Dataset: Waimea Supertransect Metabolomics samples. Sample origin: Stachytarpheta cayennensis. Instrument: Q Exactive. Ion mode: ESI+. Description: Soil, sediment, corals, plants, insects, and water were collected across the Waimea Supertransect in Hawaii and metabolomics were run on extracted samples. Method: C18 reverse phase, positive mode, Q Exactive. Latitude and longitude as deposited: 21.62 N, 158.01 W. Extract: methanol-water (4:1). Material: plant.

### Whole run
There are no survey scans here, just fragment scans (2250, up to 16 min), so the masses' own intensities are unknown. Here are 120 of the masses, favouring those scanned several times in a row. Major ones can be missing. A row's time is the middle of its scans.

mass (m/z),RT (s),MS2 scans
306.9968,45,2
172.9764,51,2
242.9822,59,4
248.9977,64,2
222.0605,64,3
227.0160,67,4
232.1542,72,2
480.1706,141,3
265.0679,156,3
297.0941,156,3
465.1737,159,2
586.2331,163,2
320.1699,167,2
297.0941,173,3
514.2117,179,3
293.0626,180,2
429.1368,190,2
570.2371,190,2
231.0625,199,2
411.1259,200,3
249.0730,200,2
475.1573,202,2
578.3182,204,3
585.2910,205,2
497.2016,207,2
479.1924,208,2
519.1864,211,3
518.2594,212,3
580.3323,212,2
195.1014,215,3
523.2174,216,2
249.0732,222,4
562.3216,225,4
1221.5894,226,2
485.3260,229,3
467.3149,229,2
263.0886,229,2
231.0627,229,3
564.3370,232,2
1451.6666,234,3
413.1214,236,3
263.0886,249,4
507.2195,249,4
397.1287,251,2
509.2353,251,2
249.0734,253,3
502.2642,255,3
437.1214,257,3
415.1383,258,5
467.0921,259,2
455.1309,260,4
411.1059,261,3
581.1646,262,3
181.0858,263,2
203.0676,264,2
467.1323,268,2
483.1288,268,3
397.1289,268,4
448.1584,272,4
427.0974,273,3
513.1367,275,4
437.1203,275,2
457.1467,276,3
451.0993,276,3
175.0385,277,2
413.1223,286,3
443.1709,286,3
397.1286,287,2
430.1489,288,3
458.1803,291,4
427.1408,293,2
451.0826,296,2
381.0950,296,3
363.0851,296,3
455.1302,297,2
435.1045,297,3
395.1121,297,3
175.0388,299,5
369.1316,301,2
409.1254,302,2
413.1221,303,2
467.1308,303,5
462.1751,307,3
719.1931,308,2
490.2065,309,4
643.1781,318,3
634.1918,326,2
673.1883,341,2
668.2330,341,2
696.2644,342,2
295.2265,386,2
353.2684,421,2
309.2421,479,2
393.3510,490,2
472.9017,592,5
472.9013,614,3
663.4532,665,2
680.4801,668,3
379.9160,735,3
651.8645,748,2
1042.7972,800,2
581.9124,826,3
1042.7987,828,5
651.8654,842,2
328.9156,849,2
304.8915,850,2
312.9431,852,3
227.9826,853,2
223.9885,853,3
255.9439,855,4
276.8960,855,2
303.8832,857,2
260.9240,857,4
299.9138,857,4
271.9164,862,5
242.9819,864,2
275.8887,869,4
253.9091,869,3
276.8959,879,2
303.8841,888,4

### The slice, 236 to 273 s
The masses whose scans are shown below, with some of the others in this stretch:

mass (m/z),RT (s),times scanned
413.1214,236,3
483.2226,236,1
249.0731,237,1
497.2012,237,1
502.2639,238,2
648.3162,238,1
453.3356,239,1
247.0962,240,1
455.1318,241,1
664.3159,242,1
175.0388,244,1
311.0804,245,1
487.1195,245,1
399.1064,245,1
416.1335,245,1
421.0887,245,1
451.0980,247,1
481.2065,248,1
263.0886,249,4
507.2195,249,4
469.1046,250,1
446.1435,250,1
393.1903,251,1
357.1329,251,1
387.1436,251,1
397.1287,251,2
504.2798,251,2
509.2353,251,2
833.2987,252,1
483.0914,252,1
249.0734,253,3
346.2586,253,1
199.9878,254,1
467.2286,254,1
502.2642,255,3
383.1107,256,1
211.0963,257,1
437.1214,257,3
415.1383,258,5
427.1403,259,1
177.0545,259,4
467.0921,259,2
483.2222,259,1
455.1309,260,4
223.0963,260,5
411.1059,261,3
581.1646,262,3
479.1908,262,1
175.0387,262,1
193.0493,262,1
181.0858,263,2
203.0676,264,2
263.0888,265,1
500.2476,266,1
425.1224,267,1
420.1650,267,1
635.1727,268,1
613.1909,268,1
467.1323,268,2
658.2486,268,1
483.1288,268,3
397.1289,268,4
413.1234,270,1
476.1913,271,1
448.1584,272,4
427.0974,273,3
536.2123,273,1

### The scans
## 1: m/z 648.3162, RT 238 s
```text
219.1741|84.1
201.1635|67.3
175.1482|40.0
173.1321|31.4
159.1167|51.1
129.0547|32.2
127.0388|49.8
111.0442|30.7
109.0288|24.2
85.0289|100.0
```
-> Ranked ion formulas (unconfirmed): C37H46NO9+, score 0.54. If C37H46NO9+: fragments: 219.1741 C15H23O+, 201.1635 C15H21+, 175.1482 C13H19+, 173.1321 C13H17+, 159.1167 C12H15+, 129.0547 C6H9O3+, 127.0388 C6H7O3+, 111.0442 C6H7O2+, 109.0288 C6H5O2+, 85.0289 C4H5O2+.

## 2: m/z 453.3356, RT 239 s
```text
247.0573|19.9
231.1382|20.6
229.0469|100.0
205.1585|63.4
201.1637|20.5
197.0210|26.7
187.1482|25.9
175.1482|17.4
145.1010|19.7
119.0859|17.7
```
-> Ion formula C30H45O3+; adduct and structure open. (p = 1.00).
Annotated peaks: m/z 119.0859 C9H11+; m/z 145.1010 C11H13+; m/z 175.1482 C13H19+; m/z 187.1482 C14H19+; m/z 201.1637 C15H21+; m/z 205.1585 C14H21O+; m/z 231.1382 C15H19O2+

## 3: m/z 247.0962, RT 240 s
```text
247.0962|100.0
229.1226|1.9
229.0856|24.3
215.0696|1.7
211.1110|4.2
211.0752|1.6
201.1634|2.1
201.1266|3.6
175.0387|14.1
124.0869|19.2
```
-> Tentatively Marmesin, CC(C)(O)C1Cc2cc3ccc(=O)oc3cc2O1 (C14H14O4, [M+H]+). (p = 0.57).
Chance of each structure for C14H14O4 [M+H]+: 0.57 Marmesin, CC(C)(O)C1Cc2cc3ccc(=O)oc3cc2O1; 0.07 Aegelinol, CC1(C)Oc2cc3oc(=O)ccc3cc2CC1O; 0.03 CC1(C)Oc2ccc3oc(=O)ccc3c2CC1O; 0.33 not listed
Annotated peaks: m/z 175.0387 C10H7O3+ (loss of C4H8O); m/z 211.0752 C14H11O2+ (loss of 2 H2O); m/z 215.0696 C13H11O3+ (loss of CH4O); m/z 229.0856 C14H13O3+ (loss of H2O); m/z 247.0962 C14H15O4+ (precursor)

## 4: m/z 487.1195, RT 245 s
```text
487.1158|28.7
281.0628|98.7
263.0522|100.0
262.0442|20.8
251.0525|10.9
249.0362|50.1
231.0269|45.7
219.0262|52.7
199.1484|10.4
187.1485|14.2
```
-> Ranked ion formulas (unconfirmed): C20H27N2O8S2+, score 0.39.

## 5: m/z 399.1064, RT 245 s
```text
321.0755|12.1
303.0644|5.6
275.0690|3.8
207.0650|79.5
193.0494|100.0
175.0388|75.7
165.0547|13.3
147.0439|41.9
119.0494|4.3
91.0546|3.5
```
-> Ion formula probably C21H19O8+. (p = 0.54).
Annotated peaks: m/z 119.0494 C8H7O+; m/z 147.0439 C9H7O2+; m/z 165.0547 C9H9O3+; m/z 175.0388 C10H7O3+; m/z 193.0494 C10H9O4+; m/z 207.0650 C11H11O4+; m/z 321.0755 C19H13O5+ (loss of C2H6O3)

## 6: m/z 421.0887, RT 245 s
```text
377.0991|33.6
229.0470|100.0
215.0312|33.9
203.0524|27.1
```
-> Ion formula probably C21H18NaO8+. Another ion of the same compound would help confirm this. (p = 0.84).
Annotated peaks: m/z 215.0312 C10H8NaO4+; m/z 229.0470 C11H10NaO4+; m/z 377.0991 C20H18NaO6+ (loss of CO2)

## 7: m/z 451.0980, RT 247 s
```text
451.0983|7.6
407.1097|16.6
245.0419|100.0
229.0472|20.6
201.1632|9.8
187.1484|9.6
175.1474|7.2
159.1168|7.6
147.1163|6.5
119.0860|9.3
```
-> Likely formula C22H20O9 ([M+Na]+, ion C22H20NaO9+). (p = 0.85).
Annotated peaks: m/z 119.0860 C9H11+; m/z 147.1163 C11H15+; m/z 159.1168 C12H15+; m/z 229.0472 C11H10NaO4+; m/z 245.0419 C11H10NaO5+; m/z 407.1097 C21H20NaO7+ (loss of CO2); m/z 451.0983 C22H20NaO9+ (precursor)

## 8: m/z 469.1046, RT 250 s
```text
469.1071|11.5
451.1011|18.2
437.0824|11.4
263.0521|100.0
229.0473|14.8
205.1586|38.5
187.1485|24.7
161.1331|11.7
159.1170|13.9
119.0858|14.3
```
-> By mass alone: 161.1331 C12H17+, 159.1170 C12H15+, 119.0858 C9H11+.

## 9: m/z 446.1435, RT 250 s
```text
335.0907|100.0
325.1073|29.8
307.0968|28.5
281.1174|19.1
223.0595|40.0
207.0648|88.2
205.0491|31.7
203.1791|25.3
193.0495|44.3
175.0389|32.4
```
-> Elutes with scan 7, and the two masses fit one molecule, C22H20O9, as [M+Na]+ there and [M+NH4]+ here. That would make the ion C22H24NO9+.
Annotated peaks: m/z 175.0389 C10H7O3+; m/z 193.0495 C10H9O4+; m/z 205.0491 C11H9O4+; m/z 207.0648 C11H11O4+; m/z 223.0595 C11H11O5+; m/z 281.1174 C18H17O3+; m/z 307.0968 C19H15O4+; m/z 325.1073 C19H17O5+

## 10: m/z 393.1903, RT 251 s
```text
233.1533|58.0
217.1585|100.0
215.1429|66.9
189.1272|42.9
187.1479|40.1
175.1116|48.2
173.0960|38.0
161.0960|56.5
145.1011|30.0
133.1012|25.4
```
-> Likely formula C21H28O7 ([M+H]+, ion C21H29O7+). (p = 0.76).
Annotated peaks: m/z 133.1012 C10H13+; m/z 145.1011 C11H13+; m/z 161.0960 C11H13O+; m/z 173.0960 C12H13O+; m/z 175.1116 C12H15O+; m/z 187.1479 C14H19+; m/z 189.1272 C13H17O+; m/z 215.1429 C15H19O+; m/z 217.1585 C15H21O+; m/z 233.1533 C15H21O2+

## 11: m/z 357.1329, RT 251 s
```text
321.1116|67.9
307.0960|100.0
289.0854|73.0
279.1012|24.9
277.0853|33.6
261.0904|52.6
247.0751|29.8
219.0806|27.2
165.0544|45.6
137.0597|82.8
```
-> Tentatively Balanophonin, COc1cc(C2Oc3c(OC)cc(C=CC=O)cc3C2CO)ccc1O or a related isomer (C20H20O6, [M+H]+). (p = 0.51).
Chance of each structure for C20H20O6 [M+H]+: 0.39 Balanophonin, COc1cc(C2Oc3c(OC)cc(C=CC=O)cc3C2CO)ccc1O; 0.04 COc1cc2c(cc1O)-c1c(OC)cc(C=CC=O)cc1C(CO)C2O; 0.57 not listed
Annotated peaks: m/z 137.0597 C8H9O2+; m/z 165.0544 C9H9O3+; m/z 219.0806 C16H11O+; m/z 247.0751 C17H11O2+; m/z 279.1012 C18H15O3+ (loss of C2H6O3); m/z 289.0854 C19H13O3+; m/z 307.0960 C19H15O4+; m/z 321.1116 C20H17O4+ (loss of 2 H2O)

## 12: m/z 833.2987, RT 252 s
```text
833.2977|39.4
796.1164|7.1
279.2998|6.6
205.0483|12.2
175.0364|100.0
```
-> Likely formula C42H50O16 ([M+Na]+, ion C42H50NaO16+). A better scan would help confirm this. (p = 0.79).
Chance of each structure for C42H50O16 [M+Na]+: 0.16 COc1cc(C(O)C(CO)Oc2c(OC)cc(C3OCC4C(c5cc(OC)c(OC(CO)C(O)c6ccc(O)c(OC)c6)c(OC)c5)OCC34)cc2OC)ccc1O; 0.04 COc1cc(C(O)C(CO)Oc2ccc(C(O)C(CO)Oc3c(OC)cc(C4OCC5C(c6cc(OC)c(O)c(OC)c6)OCC45)cc3OC)cc2OC)ccc1O; 0.03 COc1cc(C(O)C(CO)Oc2c(OC)cc(C(O)C(CO)Oc3c(OC)cc(C4Oc5c(OC)cc(C=CCO)cc5C4CO)cc3OC)cc2OC)ccc1O; 0.03 COc1cc(C(O)C(CO)Oc2c(OC)cc(C3OCC4C(c5cc(OC)c(OC(CO)C(O)c6cccc(O)c6OC)c(OC)c5)OCC34)cc2OC)ccc1O; 0.74 not listed
Annotated peaks: m/z 175.0364 C8H8NaO3+; m/z 205.0483 C9H10NaO4+; m/z 833.2977 C42H50NaO16+ (precursor)

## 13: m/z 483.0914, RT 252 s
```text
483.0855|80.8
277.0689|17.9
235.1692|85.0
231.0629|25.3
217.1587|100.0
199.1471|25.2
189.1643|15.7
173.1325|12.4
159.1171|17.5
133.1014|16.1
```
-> By mass alone: 173.1325 C13H17+, 159.1171 C12H15+, 133.1014 C10H13+.

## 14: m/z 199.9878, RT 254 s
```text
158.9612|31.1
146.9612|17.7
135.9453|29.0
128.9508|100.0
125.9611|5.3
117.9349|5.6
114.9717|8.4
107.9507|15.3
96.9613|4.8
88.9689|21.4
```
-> Likely inorganic or metal-containing ion. (p = 0.80)

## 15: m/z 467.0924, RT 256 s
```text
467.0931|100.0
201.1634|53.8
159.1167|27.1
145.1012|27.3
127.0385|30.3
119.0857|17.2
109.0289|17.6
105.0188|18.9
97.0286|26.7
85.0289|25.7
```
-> By mass alone: 159.1167 C12H15+, 145.1012 C11H13+, 119.0857 C9H11+, 109.0289 C6H5O2+, 105.0188 C3H5O4+, 97.0286 C5H5O2+, 85.0289 C4H5O2+.

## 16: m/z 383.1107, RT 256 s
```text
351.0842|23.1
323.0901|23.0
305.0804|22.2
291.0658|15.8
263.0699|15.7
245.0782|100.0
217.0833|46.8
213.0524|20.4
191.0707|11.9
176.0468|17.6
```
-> Ion formula probably C21H19O7+. A better scan would help confirm this. Some main peaks are unassigned, so the spectrum may be mixed.

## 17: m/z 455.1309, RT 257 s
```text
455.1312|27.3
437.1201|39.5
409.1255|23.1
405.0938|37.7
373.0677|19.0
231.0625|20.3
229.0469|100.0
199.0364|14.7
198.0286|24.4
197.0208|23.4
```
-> Ion formula probably C22H24NaO9+. (p = 0.66).
Annotated peaks: m/z 197.0208 C10H6NaO3+; m/z 198.0286 C10H7NaO3+•; m/z 199.0364 C10H8NaO3+; m/z 229.0469 C11H10NaO4+; m/z 231.0625 C11H12NaO4+; m/z 409.1255 C21H22NaO7+ (loss of CH2O2); m/z 437.1201 C22H22NaO8+ (loss of H2O); m/z 455.1312 C22H24NaO9+ (precursor)

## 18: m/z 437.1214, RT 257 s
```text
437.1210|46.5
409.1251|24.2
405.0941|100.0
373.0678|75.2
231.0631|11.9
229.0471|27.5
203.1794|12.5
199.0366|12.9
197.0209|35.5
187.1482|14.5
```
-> Likely formula C22H22O8 ([M+Na]+, ion C22H22NaO8+). (p = 0.89).
Annotated peaks: m/z 187.1482 C14H19+; m/z 197.0209 C10H6NaO3+; m/z 199.0366 C10H8NaO3+; m/z 229.0471 C11H10NaO4+; m/z 231.0631 C11H12NaO4+; m/z 405.0941 C21H18NaO7+ (loss of CH4O); m/z 409.1251 C21H22NaO7+ (loss of CO); m/z 437.1210 C22H22NaO8+ (precursor)

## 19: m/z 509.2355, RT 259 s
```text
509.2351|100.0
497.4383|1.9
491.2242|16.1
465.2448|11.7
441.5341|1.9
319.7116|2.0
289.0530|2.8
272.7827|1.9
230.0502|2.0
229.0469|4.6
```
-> Likely formula C24H38O10 ([M+Na]+, ion C24H38NaO10+).

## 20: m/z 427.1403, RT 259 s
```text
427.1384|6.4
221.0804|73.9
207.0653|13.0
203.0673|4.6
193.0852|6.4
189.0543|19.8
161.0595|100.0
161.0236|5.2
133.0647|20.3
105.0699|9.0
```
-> By mass alone: 133.0647 C9H9O+, 105.0699 C8H9+.

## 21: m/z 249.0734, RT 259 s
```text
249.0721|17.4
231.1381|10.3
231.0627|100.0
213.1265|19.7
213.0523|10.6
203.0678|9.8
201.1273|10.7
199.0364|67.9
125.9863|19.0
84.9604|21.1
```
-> Ion formula probably C11H14NaO5+. Another ion of the same compound would help confirm this. (p = 0.87).
Annotated peaks: m/z 203.0678 C10H12NaO3+ (loss of CH2O2); m/z 231.0627 C11H12NaO4+ (loss of H2O); m/z 249.0721 C11H14NaO5+ (precursor)

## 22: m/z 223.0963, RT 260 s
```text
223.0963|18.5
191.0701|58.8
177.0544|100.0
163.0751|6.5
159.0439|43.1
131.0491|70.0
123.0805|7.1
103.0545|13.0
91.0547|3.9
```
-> Likely formula C12H14O4 ([M+H]+, ion C12H15O4+). (p = 0.91).
Chance of each structure for C12H14O4 [M+H]+: 0.06 dimethyl 2-benzylpropanedioate, COC(=O)C(Cc1ccccc1)C(=O)OC; 0.04 dimethyl 3,3a,6,6a-tetrahydropentalene-1,4-dicarboxylate, COC(=O)C1=CCC2C(C(=O)OC)=CCC12; 0.90 not listed
Annotated peaks: m/z 103.0545 C8H7+; m/z 123.0805 C8H11O+; m/z 131.0491 C9H7O+ (loss of C3H8O3); m/z 159.0439 C10H7O2+; m/z 163.0751 C10H11O2+ (loss of C2H4O2); m/z 177.0544 C10H9O3+ (loss of C2H6O); m/z 191.0701 C11H11O3+ (loss of CH4O); m/z 223.0963 C12H15O4+ (precursor)

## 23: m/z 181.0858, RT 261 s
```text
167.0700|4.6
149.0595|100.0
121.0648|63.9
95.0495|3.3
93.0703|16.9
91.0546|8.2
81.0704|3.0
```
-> Ion formula C10H13O3+; adduct and structure open. (p = 1.00).
Annotated peaks: m/z 91.0546 C7H7+ (loss of C3H6O3); m/z 93.0703 C7H9+ (loss of C3H4O3); m/z 121.0648 C8H9O+ (loss of C2H4O2); m/z 149.0595 C9H9O2+ (loss of CH4O); m/z 167.0700 C9H11O3+ (loss of CH2)

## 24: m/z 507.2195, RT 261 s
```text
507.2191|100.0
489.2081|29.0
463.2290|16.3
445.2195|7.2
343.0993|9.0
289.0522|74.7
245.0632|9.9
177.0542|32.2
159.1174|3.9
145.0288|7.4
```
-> Ion formula C24H36NaO10+; adduct and structure open. A better scan would help confirm this.

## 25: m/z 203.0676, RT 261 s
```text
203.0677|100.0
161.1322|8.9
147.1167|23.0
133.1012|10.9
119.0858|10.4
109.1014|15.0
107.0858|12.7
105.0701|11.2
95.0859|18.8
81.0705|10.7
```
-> Ion formula C10H12NaO3+; adduct and structure open.

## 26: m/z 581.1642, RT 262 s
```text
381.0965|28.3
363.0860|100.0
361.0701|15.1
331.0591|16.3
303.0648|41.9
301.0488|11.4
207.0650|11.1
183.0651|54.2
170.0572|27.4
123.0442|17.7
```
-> Ion formula probably C30H29O12+. (p = 0.74).
Annotated peaks: m/z 123.0442 C7H7O2+; m/z 170.0572 C8H10O4+•; m/z 183.0651 C9H11O4+; m/z 207.0650 C11H11O4+; m/z 303.0648 C19H11O4+; m/z 361.0701 C21H13O6+; m/z 363.0860 C21H15O6+; m/z 381.0965 C21H17O7+

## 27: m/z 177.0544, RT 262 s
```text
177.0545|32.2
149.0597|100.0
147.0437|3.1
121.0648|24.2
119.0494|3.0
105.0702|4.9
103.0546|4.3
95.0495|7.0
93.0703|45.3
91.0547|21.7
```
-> Ion formula C10H9O3+; adduct and structure open. (p = 1.00).
Annotated peaks: m/z 91.0547 C7H7+ (loss of C3H2O3); m/z 93.0703 C7H9+ (loss of C3O3); m/z 95.0495 C6H7O+ (loss of C4H2O2); m/z 103.0546 C8H7+ (loss of C2H2O3); m/z 105.0702 C8H9+ (loss of C2O3); m/z 121.0648 C8H9O+ (loss of C2O2); m/z 149.0597 C9H9O2+ (loss of CO); m/z 177.0545 C10H9O3+ (precursor)

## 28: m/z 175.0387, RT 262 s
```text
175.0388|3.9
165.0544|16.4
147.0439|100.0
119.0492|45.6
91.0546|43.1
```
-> Ion formula C10H7O3+; adduct and structure open. (p = 1.00).
Annotated peaks: m/z 91.0546 C7H7+ (loss of C3O3); m/z 119.0492 C8H7O+ (loss of C2O2); m/z 147.0439 C9H7O2+ (loss of CO); m/z 175.0388 C10H7O3+ (precursor)

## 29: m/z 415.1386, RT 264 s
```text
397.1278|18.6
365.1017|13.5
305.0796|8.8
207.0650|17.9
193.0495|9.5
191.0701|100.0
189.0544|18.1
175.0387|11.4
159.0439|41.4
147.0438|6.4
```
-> Elutes with scan 18, and the two masses fit one molecule, C22H22O8, as [M+Na]+ there and [M+H]+ here. The ion is then C22H23O8+.
Annotated peaks: m/z 147.0438 C9H7O2+; m/z 159.0439 C10H7O2+; m/z 175.0387 C10H7O3+; m/z 189.0544 C11H9O3+; m/z 191.0701 C11H11O3+; m/z 193.0495 C10H9O4+; m/z 207.0650 C11H11O4+; m/z 365.1017 C21H17O6+; m/z 397.1278 C22H21O7+ (loss of H2O)

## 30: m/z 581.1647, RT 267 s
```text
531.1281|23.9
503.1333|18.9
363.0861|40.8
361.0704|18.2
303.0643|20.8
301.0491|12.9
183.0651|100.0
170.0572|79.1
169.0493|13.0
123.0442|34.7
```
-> Likely formula C30H28O12 ([M+H]+, ion C30H29O12+). (p = 0.90).
Annotated peaks: m/z 123.0442 C7H7O2+; m/z 169.0493 C8H9O4+; m/z 170.0572 C8H10O4+•; m/z 183.0651 C9H11O4+; m/z 361.0704 C21H13O6+; m/z 363.0861 C21H15O6+; m/z 503.1333 C28H23O9+ (loss of C2H6O3); m/z 531.1281 C29H23O10+

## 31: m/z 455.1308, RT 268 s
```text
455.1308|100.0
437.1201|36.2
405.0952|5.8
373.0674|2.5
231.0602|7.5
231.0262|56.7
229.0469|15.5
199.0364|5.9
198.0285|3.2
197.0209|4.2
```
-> Likely formula C22H24O9 ([M+Na]+, ion C22H24NaO9+). (p = 0.97).
Annotated peaks: m/z 197.0209 C10H6NaO3+; m/z 199.0364 C10H8NaO3+; m/z 229.0469 C11H10NaO4+; m/z 231.0262 C10H8NaO5+; m/z 437.1201 C22H22NaO8+ (loss of H2O); m/z 455.1308 C22H24NaO9+ (precursor)

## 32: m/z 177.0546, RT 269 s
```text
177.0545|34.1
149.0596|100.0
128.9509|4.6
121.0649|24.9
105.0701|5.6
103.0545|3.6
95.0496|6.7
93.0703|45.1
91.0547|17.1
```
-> Ion formula C10H9O3+; adduct and structure open. (p = 1.00).
Annotated peaks: m/z 91.0547 C7H7+ (loss of C3H2O3); m/z 93.0703 C7H9+ (loss of C3O3); m/z 95.0496 C6H7O+ (loss of C4H2O2); m/z 105.0701 C8H9+ (loss of C2O3); m/z 121.0649 C8H9O+ (loss of C2O2); m/z 149.0596 C9H9O2+ (loss of CO); m/z 177.0545 C10H9O3+ (precursor)

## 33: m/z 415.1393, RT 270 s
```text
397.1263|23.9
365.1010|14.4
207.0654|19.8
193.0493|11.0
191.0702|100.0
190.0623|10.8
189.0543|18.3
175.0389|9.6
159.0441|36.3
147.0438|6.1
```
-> This mass peaks at the same time as that of scan 18, and together they fit one molecule, C22H22O8, as [M+Na]+ there and [M+H]+ here. So this ion is probably C22H23O8+.
Annotated peaks: m/z 147.0438 C9H7O2+; m/z 159.0441 C10H7O2+; m/z 175.0389 C10H7O3+; m/z 189.0543 C11H9O3+; m/z 190.0623 C11H10O3+•; m/z 191.0702 C11H11O3+; m/z 193.0493 C10H9O4+; m/z 207.0654 C11H11O4+

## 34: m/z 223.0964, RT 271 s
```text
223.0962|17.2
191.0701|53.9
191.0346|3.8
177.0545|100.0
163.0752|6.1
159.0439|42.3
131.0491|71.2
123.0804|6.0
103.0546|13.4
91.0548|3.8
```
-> Likely formula C12H14O4 ([M+H]+, ion C12H15O4+). (p = 0.91).
Chance of each structure for C12H14O4 [M+H]+: 0.06 dimethyl 2-benzylpropanedioate, COC(=O)C(Cc1ccccc1)C(=O)OC; 0.04 dimethyl 3,3a,6,6a-tetrahydropentalene-1,4-dicarboxylate, COC(=O)C1=CCC2C(C(=O)OC)=CCC12; 0.90 not listed
Annotated peaks: m/z 103.0546 C8H7+; m/z 123.0804 C8H11O+; m/z 131.0491 C9H7O+ (loss of C3H8O3); m/z 159.0439 C10H7O2+; m/z 163.0752 C10H11O2+ (loss of C2H4O2); m/z 177.0545 C10H9O3+ (loss of C2H6O); m/z 191.0701 C11H11O3+ (loss of CH4O); m/z 223.0962 C12H15O4+ (precursor)

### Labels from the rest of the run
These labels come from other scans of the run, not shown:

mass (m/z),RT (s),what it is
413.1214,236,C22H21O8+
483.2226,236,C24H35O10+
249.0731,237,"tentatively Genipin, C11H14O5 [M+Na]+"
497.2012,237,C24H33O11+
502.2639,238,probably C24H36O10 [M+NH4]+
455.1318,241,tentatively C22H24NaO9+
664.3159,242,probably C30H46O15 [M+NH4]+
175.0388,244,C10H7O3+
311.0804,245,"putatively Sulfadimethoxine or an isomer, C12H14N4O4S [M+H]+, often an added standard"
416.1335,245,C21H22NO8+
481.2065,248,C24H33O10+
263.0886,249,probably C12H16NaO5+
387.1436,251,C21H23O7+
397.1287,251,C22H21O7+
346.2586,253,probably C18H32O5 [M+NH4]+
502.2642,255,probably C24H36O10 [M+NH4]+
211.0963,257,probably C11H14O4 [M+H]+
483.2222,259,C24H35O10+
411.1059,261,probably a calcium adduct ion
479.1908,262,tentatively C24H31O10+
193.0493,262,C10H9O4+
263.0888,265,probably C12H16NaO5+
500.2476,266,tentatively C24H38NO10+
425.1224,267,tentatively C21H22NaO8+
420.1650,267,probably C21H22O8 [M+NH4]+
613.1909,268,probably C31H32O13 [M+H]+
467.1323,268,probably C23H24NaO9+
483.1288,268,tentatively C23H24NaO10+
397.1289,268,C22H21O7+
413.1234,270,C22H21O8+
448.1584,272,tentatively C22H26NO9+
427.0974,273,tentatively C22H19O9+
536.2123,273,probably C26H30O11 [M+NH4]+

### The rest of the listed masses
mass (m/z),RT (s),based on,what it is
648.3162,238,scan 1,unknown
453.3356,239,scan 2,C30H45O3+
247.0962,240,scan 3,"tentatively Marmesin, C14H14O4 [M+H]+"
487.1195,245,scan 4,unknown
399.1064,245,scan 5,tentatively C21H19O8+
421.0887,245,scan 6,tentatively C21H18NaO8+
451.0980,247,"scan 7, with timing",probably [M+Na]+ of the molecule that gives 446.1435 (C22H20O9)
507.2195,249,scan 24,probably C24H36NaO10+
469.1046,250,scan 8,unknown
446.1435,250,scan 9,probably C22H20O9 [M+NH4]+
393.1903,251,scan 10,probably C21H28O7 [M+H]+
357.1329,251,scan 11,"tentatively Balanophonin or an isomer, C20H20O6 [M+H]+"
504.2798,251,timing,probably [M+NH4]+ of the molecule that gives 509.2353 (C24H38O10)
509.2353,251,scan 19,probably C24H38O10 [M+Na]+
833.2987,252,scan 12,probably C42H50O16 [M+Na]+
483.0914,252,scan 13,unknown
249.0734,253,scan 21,tentatively C11H14NaO5+
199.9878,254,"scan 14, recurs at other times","probably an inorganic or metal-containing ion (perhaps background, or a peak's tail)"
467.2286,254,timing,probably [M+H-H2O]+ of the molecule that gives 502.2642 (C24H36O10)
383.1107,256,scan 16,tentatively C21H19O7+ (the spectrum may be mixed)
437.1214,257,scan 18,probably C22H22O8 [M+Na]+
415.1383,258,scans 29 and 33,C22H23O8+
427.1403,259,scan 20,unknown
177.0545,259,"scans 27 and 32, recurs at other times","C10H9O3+ (perhaps background, or a peak's tail)"
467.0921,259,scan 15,unknown
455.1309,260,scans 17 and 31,probably C22H24O9 [M+Na]+
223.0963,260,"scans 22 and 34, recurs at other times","probably C12H14O4 [M+H]+ (perhaps background, or a peak's tail)"
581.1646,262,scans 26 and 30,probably C30H28O12 [M+H]+
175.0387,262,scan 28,C10H7O3+
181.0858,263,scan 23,C10H13O3+
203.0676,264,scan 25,probably C10H12NaO3+
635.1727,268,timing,probably [M+Na]+ of the molecule that gives 613.1909 (C31H32O13)
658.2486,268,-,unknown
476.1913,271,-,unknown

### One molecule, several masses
- At 250 s, 2 masses probably come from one molecule, C22H20O9: 446.1435 [M+NH4]+ and 451.0980 [M+Na]+.
- At 251 s, 2 masses probably come from one molecule, C24H38O10: 509.2353 [M+Na]+ and 504.2798 [M+NH4]+.
- At 255 s, 2 masses probably come from one molecule, C24H36O10: 502.2642 [M+NH4]+ and 467.2286 [M+H-H2O]+.
- At 268 s, 2 masses probably come from one molecule, C31H32O13: 613.1909 [M+H]+ and 635.1727 [M+Na]+.